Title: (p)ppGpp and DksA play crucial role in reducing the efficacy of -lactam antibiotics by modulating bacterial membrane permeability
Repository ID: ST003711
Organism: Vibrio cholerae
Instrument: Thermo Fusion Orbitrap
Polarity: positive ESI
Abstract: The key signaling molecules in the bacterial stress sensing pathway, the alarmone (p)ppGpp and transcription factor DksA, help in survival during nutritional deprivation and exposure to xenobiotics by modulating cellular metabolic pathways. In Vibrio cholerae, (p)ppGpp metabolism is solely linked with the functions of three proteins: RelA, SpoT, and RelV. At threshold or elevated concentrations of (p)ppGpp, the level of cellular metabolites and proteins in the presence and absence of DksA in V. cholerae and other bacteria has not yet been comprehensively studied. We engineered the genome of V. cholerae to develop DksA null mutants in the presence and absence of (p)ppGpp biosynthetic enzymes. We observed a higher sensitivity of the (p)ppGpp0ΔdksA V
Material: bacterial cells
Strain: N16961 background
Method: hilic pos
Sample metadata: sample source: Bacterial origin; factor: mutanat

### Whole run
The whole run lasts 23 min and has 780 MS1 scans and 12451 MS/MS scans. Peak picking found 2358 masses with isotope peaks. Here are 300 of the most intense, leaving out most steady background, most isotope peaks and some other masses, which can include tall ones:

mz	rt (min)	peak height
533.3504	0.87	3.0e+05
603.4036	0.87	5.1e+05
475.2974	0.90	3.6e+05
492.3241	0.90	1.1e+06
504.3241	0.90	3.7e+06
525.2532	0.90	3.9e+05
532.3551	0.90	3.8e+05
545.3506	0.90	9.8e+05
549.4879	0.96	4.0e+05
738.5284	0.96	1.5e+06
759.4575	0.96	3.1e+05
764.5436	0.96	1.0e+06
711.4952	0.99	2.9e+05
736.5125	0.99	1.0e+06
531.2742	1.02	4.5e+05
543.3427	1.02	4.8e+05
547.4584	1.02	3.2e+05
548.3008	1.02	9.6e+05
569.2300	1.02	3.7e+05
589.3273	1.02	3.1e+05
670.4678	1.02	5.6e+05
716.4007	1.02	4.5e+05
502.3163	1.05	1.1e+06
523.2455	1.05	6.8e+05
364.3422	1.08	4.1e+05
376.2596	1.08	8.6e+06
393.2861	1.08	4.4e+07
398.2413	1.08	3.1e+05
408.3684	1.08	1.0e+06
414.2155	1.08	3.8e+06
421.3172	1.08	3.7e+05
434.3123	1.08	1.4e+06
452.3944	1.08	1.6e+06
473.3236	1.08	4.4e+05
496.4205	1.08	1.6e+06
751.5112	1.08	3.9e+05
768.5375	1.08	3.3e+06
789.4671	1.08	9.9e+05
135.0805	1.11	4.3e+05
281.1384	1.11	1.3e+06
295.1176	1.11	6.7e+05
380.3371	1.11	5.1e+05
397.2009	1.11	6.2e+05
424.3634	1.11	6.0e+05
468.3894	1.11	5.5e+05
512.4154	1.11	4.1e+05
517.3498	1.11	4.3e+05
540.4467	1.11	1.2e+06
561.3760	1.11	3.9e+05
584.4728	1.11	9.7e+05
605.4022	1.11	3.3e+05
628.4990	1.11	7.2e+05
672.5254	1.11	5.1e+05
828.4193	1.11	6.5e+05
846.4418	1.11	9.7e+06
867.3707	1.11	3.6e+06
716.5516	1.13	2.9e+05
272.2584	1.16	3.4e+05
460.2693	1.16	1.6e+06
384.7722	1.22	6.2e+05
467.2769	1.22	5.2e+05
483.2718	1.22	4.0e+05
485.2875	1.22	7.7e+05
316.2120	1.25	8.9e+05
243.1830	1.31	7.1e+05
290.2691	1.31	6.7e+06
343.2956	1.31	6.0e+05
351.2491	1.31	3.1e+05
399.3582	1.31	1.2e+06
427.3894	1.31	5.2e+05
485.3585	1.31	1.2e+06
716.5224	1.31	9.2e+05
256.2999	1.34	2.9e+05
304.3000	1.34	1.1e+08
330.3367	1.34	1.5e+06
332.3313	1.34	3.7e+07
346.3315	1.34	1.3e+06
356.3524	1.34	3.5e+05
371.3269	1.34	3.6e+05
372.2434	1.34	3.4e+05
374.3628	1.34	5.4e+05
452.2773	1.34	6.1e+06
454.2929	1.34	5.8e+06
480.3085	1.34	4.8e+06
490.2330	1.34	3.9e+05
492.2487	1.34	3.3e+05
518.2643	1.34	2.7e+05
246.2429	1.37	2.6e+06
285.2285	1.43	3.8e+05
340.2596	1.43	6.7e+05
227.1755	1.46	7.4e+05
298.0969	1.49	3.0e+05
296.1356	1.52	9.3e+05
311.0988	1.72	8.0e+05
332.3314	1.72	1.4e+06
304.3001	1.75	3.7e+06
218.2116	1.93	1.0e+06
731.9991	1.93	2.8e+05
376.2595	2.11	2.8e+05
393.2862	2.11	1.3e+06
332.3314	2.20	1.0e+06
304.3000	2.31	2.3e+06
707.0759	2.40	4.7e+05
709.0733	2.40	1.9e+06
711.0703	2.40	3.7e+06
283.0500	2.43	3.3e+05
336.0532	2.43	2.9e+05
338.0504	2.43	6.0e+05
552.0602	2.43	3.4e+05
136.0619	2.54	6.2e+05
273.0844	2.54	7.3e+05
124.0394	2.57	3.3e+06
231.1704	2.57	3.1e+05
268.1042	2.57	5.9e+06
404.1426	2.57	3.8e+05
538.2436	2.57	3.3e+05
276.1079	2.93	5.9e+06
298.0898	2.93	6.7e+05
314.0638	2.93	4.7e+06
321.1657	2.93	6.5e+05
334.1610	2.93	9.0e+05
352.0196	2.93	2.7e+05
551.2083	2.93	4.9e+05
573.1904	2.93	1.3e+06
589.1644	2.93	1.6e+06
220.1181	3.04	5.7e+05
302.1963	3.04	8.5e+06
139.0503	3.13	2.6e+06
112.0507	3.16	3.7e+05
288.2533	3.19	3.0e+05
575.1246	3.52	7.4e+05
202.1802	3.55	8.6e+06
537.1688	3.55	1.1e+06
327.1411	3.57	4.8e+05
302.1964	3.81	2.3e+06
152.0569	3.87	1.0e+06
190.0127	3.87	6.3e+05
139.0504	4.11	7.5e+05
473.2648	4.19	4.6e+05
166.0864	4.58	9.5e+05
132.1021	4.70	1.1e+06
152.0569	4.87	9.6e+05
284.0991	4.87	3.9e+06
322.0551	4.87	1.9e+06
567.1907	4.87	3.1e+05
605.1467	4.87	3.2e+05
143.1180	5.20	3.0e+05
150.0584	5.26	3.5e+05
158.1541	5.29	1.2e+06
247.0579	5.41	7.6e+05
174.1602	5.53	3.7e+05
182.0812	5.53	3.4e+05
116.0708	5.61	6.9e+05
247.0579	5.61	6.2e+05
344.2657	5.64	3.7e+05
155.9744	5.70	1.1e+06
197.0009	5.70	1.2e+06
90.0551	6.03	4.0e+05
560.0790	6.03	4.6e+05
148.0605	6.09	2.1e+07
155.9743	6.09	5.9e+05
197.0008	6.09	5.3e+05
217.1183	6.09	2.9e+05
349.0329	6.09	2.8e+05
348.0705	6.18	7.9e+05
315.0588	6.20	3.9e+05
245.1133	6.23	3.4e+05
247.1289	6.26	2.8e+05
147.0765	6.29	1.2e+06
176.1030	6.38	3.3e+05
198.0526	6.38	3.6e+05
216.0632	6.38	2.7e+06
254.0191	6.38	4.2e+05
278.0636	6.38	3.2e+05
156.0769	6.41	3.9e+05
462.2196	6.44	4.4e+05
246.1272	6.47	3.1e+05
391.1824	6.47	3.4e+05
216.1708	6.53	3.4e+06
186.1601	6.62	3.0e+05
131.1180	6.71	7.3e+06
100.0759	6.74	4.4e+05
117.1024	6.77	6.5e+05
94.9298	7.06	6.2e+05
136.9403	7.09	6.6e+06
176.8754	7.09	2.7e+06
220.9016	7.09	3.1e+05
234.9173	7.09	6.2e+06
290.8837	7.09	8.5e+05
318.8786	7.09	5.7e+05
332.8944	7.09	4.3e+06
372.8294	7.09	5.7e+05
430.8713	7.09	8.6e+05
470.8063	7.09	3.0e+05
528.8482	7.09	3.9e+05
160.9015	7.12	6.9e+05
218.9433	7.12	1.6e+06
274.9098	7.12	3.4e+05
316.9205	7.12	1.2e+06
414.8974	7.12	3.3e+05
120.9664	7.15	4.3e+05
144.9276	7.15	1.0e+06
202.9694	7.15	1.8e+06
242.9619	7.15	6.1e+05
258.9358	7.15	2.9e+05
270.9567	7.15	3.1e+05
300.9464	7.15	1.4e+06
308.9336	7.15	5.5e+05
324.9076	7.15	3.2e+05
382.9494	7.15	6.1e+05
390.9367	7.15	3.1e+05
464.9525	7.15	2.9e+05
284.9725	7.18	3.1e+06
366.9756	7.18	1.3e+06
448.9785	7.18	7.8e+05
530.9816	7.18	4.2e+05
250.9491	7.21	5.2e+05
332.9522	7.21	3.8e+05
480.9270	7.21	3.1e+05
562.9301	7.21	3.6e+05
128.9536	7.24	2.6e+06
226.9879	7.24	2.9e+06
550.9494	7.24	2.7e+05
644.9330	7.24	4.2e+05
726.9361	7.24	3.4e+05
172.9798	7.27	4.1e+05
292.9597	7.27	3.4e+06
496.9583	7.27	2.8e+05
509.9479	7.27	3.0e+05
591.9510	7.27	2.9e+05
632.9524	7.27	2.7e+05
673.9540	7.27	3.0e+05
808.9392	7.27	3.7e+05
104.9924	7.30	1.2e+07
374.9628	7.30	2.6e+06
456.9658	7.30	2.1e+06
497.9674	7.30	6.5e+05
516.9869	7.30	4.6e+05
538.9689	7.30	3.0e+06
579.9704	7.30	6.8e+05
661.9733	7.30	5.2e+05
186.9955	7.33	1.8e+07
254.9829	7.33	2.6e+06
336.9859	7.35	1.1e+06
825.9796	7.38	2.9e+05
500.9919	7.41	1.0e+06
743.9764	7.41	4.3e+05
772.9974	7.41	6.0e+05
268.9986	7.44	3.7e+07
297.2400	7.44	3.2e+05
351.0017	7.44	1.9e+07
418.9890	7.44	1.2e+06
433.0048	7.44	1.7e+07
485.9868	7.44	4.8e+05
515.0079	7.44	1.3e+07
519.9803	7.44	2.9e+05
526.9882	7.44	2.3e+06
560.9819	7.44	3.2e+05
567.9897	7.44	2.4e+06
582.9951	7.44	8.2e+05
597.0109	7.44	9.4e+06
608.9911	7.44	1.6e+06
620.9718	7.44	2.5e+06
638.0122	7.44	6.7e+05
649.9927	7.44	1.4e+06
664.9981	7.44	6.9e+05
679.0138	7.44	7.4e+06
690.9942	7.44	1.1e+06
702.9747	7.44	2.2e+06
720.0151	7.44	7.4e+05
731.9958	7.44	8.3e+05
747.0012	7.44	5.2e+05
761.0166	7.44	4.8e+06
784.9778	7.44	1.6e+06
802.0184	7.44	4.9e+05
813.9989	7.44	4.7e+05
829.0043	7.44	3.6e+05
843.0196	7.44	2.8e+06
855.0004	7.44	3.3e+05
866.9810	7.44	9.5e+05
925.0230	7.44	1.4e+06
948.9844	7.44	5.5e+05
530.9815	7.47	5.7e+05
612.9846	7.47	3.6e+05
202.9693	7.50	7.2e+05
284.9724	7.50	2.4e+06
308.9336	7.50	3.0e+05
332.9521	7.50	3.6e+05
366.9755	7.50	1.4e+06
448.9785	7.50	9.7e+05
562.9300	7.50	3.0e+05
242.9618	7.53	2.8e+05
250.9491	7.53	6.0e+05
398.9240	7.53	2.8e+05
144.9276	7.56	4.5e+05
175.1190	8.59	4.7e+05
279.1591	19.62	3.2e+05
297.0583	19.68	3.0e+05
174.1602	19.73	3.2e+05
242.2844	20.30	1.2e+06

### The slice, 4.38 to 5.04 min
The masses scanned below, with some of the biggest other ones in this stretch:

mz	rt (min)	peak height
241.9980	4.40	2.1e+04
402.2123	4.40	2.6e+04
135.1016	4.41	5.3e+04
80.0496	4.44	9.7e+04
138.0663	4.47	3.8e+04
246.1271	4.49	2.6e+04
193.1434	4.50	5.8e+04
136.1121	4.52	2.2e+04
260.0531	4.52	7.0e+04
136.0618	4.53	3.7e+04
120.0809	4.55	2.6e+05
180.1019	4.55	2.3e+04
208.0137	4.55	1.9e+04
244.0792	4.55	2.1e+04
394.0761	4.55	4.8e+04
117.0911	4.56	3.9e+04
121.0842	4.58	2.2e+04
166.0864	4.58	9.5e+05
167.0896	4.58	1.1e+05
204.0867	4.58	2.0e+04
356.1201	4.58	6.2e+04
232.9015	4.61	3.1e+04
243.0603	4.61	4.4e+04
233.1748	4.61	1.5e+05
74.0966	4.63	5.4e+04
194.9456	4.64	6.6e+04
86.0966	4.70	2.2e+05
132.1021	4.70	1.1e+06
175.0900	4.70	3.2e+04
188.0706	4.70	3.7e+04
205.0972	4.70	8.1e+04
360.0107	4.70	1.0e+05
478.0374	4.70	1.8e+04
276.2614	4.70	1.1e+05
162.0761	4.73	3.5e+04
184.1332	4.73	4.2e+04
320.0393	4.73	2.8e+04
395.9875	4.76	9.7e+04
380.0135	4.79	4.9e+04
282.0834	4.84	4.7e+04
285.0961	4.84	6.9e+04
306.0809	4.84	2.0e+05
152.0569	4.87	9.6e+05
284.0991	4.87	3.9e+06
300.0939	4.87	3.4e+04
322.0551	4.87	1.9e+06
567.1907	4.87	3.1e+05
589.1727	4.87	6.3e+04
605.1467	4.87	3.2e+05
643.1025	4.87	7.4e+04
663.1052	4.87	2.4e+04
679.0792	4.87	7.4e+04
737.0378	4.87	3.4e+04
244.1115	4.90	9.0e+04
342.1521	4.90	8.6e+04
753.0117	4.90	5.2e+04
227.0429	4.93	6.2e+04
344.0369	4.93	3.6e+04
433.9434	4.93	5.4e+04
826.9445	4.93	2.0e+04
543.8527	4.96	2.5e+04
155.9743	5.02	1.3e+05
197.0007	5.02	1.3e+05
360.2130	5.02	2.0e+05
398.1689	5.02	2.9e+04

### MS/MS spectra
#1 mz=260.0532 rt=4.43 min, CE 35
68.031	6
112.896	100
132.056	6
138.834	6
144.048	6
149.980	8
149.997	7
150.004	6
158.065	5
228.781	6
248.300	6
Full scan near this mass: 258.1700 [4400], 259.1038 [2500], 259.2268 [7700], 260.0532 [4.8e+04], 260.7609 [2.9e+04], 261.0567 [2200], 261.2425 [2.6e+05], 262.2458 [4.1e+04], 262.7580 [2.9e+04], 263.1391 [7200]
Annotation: Best ion formula, uncertain: C8H15KNO6+. Another ion of the same compound would help confirm this. Some main peaks are unassigned, so the spectrum may be mixed.

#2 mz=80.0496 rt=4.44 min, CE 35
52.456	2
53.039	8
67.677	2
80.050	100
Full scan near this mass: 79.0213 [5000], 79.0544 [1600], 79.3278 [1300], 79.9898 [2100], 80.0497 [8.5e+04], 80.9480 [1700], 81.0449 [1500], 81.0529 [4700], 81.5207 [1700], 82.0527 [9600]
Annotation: Ion formula C5H6N+; adduct and structure open. A better scan would help confirm this. Confidence 0.97.
Peak assignments: 53.039 C4H5+ (HCN lost); 80.050 C5H6N+ (precursor)

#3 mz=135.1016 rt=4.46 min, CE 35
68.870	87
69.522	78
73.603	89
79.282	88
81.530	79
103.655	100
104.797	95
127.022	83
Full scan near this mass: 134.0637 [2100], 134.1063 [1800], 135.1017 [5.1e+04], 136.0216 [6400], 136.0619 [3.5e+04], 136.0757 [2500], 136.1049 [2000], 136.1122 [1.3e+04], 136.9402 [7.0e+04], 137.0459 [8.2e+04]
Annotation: Ion formula C6H15O3+; adduct and structure open. A better scan would help confirm this. Some main peaks are unassigned, so the spectrum may be mixed.

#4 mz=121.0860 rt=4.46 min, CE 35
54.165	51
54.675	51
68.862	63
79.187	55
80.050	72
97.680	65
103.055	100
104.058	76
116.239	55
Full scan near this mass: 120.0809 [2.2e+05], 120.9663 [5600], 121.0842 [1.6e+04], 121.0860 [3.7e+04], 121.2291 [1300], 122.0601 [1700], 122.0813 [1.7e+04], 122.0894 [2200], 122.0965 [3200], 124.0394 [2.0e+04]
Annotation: Best ion formula, uncertain: C5H13O3+. A better scan would help confirm this. Some main peaks are unassigned, so the spectrum may be mixed.

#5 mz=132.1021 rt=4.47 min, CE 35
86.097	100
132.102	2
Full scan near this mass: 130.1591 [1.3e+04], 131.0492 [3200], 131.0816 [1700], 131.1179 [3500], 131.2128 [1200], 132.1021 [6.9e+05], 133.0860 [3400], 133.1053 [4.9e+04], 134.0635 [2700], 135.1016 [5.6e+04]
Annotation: Likely formula C6H13NO2 ([M+H]+, ion C6H14NO2+). Confidence 0.92. Likely class: Carboxylic acids and derivatives. A better scan would help confirm this.
Candidates for C6H13NO2 [M+H]+, with the chance of each: Leucine, CC(C)CC(N)C(=O)O (28%); Isoleucine, CCC(C)C(N)C(=O)O (7%); Norleucine, CCCCC(N)C(=O)O (4%); none of these (61%)
Peak assignments: 86.097 C5H12N+ (CH2O2 lost); 132.102 C6H14NO2+ (precursor)

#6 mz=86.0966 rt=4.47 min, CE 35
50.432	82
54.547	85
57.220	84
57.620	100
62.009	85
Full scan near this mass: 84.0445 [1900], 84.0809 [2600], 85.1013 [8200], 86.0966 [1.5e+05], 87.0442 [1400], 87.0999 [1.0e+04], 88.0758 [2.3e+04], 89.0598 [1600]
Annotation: Elutes with scan 5, whose fragments include this mass, so it may be a piece broken off in the ion source. Without that clue: Best ion formula, uncertain: C5H12N+. A better scan would help confirm this. Some main peaks are unassigned, so the spectrum may be mixed.

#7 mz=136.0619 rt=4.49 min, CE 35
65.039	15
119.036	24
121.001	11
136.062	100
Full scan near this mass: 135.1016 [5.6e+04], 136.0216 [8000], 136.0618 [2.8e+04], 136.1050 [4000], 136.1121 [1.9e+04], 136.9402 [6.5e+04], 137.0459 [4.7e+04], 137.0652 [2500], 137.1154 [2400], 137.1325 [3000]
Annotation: Ion formula C5H6N5+; adduct and structure open. The spectrum may be mixed.

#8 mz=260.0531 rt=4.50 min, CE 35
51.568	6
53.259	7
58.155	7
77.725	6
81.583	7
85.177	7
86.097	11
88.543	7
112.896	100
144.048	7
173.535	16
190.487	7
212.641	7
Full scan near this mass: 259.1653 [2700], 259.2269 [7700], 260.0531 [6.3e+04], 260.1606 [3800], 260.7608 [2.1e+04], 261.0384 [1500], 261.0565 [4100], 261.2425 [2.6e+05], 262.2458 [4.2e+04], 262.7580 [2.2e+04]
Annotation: Best ion formula, uncertain: C8H15KNO6+. Another ion of the same compound would help confirm this. Some main peaks are unassigned, so the spectrum may be mixed.

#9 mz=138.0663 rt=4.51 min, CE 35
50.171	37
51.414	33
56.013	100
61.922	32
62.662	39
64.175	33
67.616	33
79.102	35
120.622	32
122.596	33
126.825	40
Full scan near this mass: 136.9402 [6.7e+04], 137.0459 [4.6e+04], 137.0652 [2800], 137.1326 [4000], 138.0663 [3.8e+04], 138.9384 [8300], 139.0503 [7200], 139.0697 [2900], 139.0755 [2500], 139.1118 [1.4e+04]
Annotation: Ion formula C6H8N3O+; adduct and structure open. Some main peaks are unassigned, so the spectrum may be mixed.

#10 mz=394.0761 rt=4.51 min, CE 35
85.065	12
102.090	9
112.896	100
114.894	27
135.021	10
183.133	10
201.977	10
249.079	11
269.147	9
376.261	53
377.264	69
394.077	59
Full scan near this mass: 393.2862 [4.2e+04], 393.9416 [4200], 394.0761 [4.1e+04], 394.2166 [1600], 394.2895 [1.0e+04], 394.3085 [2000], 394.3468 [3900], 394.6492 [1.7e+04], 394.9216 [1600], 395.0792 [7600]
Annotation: Ion formula C13H17KN5O7+; adduct and structure open. Another ion of the same compound would help confirm this. Some main peaks are unassigned, so the spectrum may be mixed.

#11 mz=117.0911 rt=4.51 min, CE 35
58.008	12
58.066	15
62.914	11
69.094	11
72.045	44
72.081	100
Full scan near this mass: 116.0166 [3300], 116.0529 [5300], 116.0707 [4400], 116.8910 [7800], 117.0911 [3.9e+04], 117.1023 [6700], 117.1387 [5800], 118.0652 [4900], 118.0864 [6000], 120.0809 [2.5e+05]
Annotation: Likely formula C6H12O2 ([M+H]+, ion C6H13O2+). Some main peaks are unassigned, so the spectrum may be mixed.

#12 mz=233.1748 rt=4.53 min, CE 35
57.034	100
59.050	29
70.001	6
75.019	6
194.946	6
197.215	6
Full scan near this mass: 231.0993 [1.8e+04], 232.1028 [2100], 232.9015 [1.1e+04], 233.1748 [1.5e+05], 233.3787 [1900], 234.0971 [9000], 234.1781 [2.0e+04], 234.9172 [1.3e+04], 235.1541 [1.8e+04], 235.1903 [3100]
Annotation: Best ion formula, uncertain: C12H25O4+. Confidence 0.88.
Candidates, with the chance of each: CC=COC(C)COCC(C)OCC(C)O as [M+H]+ (in silico) (5%); Tetrapropylene glycol, CC(O)COC(C)COC(C)COC(C)CO as [M+H-H2O]+ (5%); 3-[3-(3-prop-2-enoxypropoxy)propoxy]propan-1-ol, C=CCOCCCOCCCOCCCO as [M+H]+ (3%); none of these (87%)
Peak assignments: 57.034 C3H5O+; 59.050 C3H7O+

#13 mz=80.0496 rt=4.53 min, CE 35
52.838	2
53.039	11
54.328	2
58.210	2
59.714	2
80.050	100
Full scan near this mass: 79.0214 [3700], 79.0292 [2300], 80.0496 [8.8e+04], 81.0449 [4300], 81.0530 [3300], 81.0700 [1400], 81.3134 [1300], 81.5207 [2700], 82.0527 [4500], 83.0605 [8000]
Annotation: Ion formula C5H6N+; adduct and structure open. A better scan would help confirm this. Confidence 0.98.
Peak assignments: 53.039 C4H5+ (HCN lost); 80.050 C5H6N+ (precursor)

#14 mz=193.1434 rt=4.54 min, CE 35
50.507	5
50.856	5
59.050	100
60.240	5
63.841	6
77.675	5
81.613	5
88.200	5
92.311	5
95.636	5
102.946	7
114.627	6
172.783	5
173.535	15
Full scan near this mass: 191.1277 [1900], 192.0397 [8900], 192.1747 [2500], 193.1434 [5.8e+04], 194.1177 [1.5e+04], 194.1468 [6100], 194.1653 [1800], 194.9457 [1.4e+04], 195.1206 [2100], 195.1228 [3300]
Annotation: Ion formula C9H21O4+; adduct and structure open. A better scan would help confirm this. Confidence 0.96.
Peak assignments: 59.050 C3H7O+

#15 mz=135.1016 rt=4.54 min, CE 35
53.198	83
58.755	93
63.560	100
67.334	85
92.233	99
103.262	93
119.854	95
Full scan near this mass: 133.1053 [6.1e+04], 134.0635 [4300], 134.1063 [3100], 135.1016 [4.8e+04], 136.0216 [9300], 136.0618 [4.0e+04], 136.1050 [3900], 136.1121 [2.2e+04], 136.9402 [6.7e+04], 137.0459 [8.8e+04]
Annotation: Best ion formula, uncertain: C6H15O3+. A better scan would help confirm this. Some main peaks are unassigned, so the spectrum may be mixed.

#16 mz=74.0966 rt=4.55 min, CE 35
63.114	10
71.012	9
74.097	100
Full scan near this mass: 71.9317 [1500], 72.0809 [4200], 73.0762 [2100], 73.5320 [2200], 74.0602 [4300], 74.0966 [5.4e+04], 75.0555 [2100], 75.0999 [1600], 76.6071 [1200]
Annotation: Best ion formula, uncertain: C4H12N+. A better scan would help confirm this.

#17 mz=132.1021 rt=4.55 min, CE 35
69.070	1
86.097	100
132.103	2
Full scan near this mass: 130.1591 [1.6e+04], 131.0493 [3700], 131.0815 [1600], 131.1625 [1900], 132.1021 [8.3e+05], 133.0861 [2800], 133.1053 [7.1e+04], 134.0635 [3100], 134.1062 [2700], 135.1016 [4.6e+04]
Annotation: Likely formula C6H13NO2 ([M+H]+, ion C6H14NO2+). Confidence 0.99. Likely class: Carboxylic acids and derivatives.
Candidates for C6H13NO2 [M+H]+, with the chance of each: Leucine, CC(C)CC(N)C(=O)O (31%); Isoleucine, CCC(C)C(N)C(=O)O (8%); Norleucine, CCCCC(N)C(=O)O (5%); none of these (56%)
Peak assignments: 86.097 C5H12N+ (CH2O2 lost); 132.103 C6H14NO2+ (precursor)

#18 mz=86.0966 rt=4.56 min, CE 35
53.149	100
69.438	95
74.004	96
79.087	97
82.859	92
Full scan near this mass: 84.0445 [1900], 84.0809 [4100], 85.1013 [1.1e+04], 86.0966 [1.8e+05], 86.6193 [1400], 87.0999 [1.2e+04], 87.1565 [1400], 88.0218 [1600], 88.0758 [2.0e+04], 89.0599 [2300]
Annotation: Elutes with scan 5, whose fragments include this mass, so it may be a piece broken off in the ion source. From this scan alone: Ion formula C5H12N+; adduct and structure open. May be an in-source fragment. Some main peaks are unassigned, so the spectrum may be mixed.

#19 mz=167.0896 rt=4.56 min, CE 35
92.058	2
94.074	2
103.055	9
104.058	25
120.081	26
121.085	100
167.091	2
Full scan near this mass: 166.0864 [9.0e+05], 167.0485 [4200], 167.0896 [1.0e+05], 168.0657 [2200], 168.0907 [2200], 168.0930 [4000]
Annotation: Ion formula C9H12NO2+; adduct and structure open. What was isolated is the M+1 isotope of that ion.

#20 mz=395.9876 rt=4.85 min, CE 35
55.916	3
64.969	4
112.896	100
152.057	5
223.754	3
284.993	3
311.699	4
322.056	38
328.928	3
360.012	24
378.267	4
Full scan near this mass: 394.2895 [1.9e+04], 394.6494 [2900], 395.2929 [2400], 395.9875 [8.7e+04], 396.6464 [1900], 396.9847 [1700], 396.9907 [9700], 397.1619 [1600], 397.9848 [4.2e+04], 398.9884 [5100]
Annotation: Likely inorganic or metal-containing ion. A better scan would help confirm this. Confidence 0.78.

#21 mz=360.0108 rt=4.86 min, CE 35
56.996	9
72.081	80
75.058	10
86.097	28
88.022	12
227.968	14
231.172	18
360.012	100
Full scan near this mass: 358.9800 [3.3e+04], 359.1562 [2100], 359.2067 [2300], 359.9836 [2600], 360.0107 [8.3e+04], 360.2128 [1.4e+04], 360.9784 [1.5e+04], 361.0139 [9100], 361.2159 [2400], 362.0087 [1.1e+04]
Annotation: Precursor loses C5H8O4 to 227.968.

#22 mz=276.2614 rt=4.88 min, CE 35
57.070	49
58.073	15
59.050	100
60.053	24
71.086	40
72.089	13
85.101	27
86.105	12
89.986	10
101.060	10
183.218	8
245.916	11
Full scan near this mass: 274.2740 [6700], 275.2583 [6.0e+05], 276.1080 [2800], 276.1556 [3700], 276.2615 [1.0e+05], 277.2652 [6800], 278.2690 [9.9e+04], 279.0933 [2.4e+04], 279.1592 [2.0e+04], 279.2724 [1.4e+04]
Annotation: Likely formula C16H34O3 ([M+H]+, ion C16H35O3+). What was isolated is the M+1 isotope of that ion. Confidence 0.91.

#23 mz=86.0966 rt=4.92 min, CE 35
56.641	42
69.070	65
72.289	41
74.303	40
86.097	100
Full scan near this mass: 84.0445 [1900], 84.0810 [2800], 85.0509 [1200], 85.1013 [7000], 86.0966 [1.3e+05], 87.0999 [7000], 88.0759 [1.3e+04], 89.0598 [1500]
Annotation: This mass peaks at the same time as that of scan 5, whose fragments include this mass, so it may be a piece formed before the scan. From this scan alone: Ion formula C5H12N+; adduct and structure open. A better scan would help confirm this.

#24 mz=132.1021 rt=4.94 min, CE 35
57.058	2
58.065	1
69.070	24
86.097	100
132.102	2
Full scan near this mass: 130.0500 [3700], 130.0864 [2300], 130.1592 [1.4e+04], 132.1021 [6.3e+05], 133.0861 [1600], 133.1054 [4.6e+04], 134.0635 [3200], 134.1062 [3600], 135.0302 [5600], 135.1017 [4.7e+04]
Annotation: Likely Isoleucine, CCC(C)C(N)C(=O)O or a close isomer (C6H13NO2, [M+H]+). Confidence 0.83. Likely class: Carboxylic acids and derivatives.
Peak assignments: 69.070 C5H9+ (CH5NO2 lost); 86.097 C5H12N+ (CH2O2 lost); 132.102 C6H14NO2+ (precursor)

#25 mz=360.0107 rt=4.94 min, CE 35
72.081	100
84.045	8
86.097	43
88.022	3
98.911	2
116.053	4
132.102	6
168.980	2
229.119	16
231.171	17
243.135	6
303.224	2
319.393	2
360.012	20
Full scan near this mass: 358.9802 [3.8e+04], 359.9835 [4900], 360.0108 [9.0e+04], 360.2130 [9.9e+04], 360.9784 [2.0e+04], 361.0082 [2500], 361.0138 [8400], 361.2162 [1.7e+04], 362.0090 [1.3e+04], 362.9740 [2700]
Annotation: No annotation. The spectrum may be mixed.

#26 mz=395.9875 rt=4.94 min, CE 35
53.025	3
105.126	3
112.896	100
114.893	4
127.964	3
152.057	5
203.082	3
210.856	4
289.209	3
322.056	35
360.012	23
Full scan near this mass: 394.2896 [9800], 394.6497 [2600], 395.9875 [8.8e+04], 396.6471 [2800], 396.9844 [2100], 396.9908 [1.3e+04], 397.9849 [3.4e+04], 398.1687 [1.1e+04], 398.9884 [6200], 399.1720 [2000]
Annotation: Likely inorganic or metal-containing ion. A better scan would help confirm this. Confidence 0.78.

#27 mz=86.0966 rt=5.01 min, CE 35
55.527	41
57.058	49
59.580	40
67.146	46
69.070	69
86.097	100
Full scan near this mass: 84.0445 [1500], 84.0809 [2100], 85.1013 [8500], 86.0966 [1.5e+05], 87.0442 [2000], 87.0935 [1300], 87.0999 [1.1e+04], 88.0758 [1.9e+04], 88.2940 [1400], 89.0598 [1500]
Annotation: Appears at about the same time as scan 24, whose fragments include this mass, so it may be a piece formed before the scan. From this scan alone: Likely formula C5H11N ([M+H]+, ion C5H12N+).

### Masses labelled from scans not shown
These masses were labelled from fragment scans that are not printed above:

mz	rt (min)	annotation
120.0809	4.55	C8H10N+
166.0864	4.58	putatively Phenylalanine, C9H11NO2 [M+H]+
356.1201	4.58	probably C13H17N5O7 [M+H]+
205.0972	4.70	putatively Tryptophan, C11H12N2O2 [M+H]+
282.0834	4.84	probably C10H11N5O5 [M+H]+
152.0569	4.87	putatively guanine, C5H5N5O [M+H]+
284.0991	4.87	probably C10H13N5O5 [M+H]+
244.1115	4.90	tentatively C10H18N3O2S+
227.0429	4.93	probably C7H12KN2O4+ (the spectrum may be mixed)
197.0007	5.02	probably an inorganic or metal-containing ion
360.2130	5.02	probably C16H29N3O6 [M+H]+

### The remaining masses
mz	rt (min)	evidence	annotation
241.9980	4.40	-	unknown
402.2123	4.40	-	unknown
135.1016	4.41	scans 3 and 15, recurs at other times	probably C6H15O3+ (the spectrum may be mixed) (perhaps background, or a peak's tail)
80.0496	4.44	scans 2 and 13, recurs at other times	probably C5H6N+ (perhaps background, or a peak's tail)
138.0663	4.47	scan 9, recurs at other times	probably C6H8N3O+ (the spectrum may be mixed) (perhaps background, or a peak's tail)
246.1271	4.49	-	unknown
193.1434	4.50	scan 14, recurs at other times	probably C9H21O4+ (perhaps background, or a peak's tail)
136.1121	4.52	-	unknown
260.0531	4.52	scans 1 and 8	tentatively C8H15KNO6+ (the spectrum may be mixed)
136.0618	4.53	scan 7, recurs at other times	probably C5H6N5+ (the spectrum may be mixed) (perhaps background, or a peak's tail)
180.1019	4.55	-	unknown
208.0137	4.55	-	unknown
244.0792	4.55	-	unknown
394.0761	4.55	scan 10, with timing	probably [M+K]+ of the molecule that gives 356.1201 (C13H17N5O7)
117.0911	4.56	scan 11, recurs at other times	probably C6H12O2 [M+H]+ (the spectrum may be mixed) (perhaps background, or a peak's tail)
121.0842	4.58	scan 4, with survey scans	probably an isotope peak of 120.0809, and not the ion that its scan alone suggests
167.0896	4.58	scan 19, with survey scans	probably an isotope peak of 166.0864
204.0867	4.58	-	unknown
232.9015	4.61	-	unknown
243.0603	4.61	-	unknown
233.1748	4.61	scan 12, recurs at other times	tentatively C12H25O4+ (perhaps background, or a peak's tail)
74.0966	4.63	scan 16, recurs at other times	tentatively C4H12N+ (perhaps background, or a peak's tail)
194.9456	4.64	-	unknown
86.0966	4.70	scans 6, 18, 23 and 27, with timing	C5H12N+, probably an in-source fragment of the molecule that gives 132.1021 (likely Isoleucine or an isomer)
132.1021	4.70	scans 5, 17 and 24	likely Isoleucine or an isomer, C6H13NO2 [M+H]+
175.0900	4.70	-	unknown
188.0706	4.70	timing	probably [M+H-NH3]+ of the molecule that gives 205.0972 (putatively Tryptophan)
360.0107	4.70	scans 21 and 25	unknown
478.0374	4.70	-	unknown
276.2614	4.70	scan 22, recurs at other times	perhaps an isotope peak of C16H35O3+ (perhaps background, or a peak's tail)
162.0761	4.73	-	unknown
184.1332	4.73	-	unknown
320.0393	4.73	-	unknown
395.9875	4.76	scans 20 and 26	probably an inorganic or metal-containing ion
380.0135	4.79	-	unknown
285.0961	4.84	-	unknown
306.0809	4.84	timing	probably [M+Na]+ of the molecule that gives 284.0991 (C10H13N5O5)
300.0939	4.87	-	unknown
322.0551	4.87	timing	probably [M+K]+ of the molecule that gives 284.0991 (C10H13N5O5)
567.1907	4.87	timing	probably [2M+H]+ of the molecule that gives 284.0991 (C10H13N5O5)
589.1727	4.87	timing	probably [2M+Na]+ of the molecule that gives 284.0991 (C10H13N5O5)
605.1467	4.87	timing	probably [2M+K]+ of the molecule that gives 284.0991 (C10H13N5O5)
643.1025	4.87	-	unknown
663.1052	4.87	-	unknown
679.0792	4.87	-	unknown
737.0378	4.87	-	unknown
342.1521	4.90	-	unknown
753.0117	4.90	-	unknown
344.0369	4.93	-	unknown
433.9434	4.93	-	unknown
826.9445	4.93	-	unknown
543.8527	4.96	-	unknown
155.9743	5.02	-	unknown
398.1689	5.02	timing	probably [M+K]+ of the molecule that gives 360.2130 (C16H29N3O6)

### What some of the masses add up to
- At 4.58 min, 2 masses probably come from one molecule, C13H17N5O7: 356.1201 [M+H]+ and 394.0761 [M+K]+.
- At 4.70 min, 2 masses probably come from one molecule, likely Isoleucine or an isomer (C6H13NO2): 132.1021 [M+H]+ and 86.0966 fragment.
- At 4.70 min, 2 masses probably come from one molecule, putatively Tryptophan (C11H12N2O2): 205.0972 [M+H]+ and 188.0706 [M+H-NH3]+.
- At 4.87 min, 6 masses probably come from one molecule, C10H13N5O5: 284.0991 [M+H]+, 306.0809 [M+Na]+, 322.0551 [M+K]+, 567.1907 [2M+H]+, 589.1727 [2M+Na]+ and 605.1467 [2M+K]+.
- At 5.02 min, 2 masses probably come from one molecule, C16H29N3O6: 360.2130 [M+H]+ and 398.1689 [M+K]+.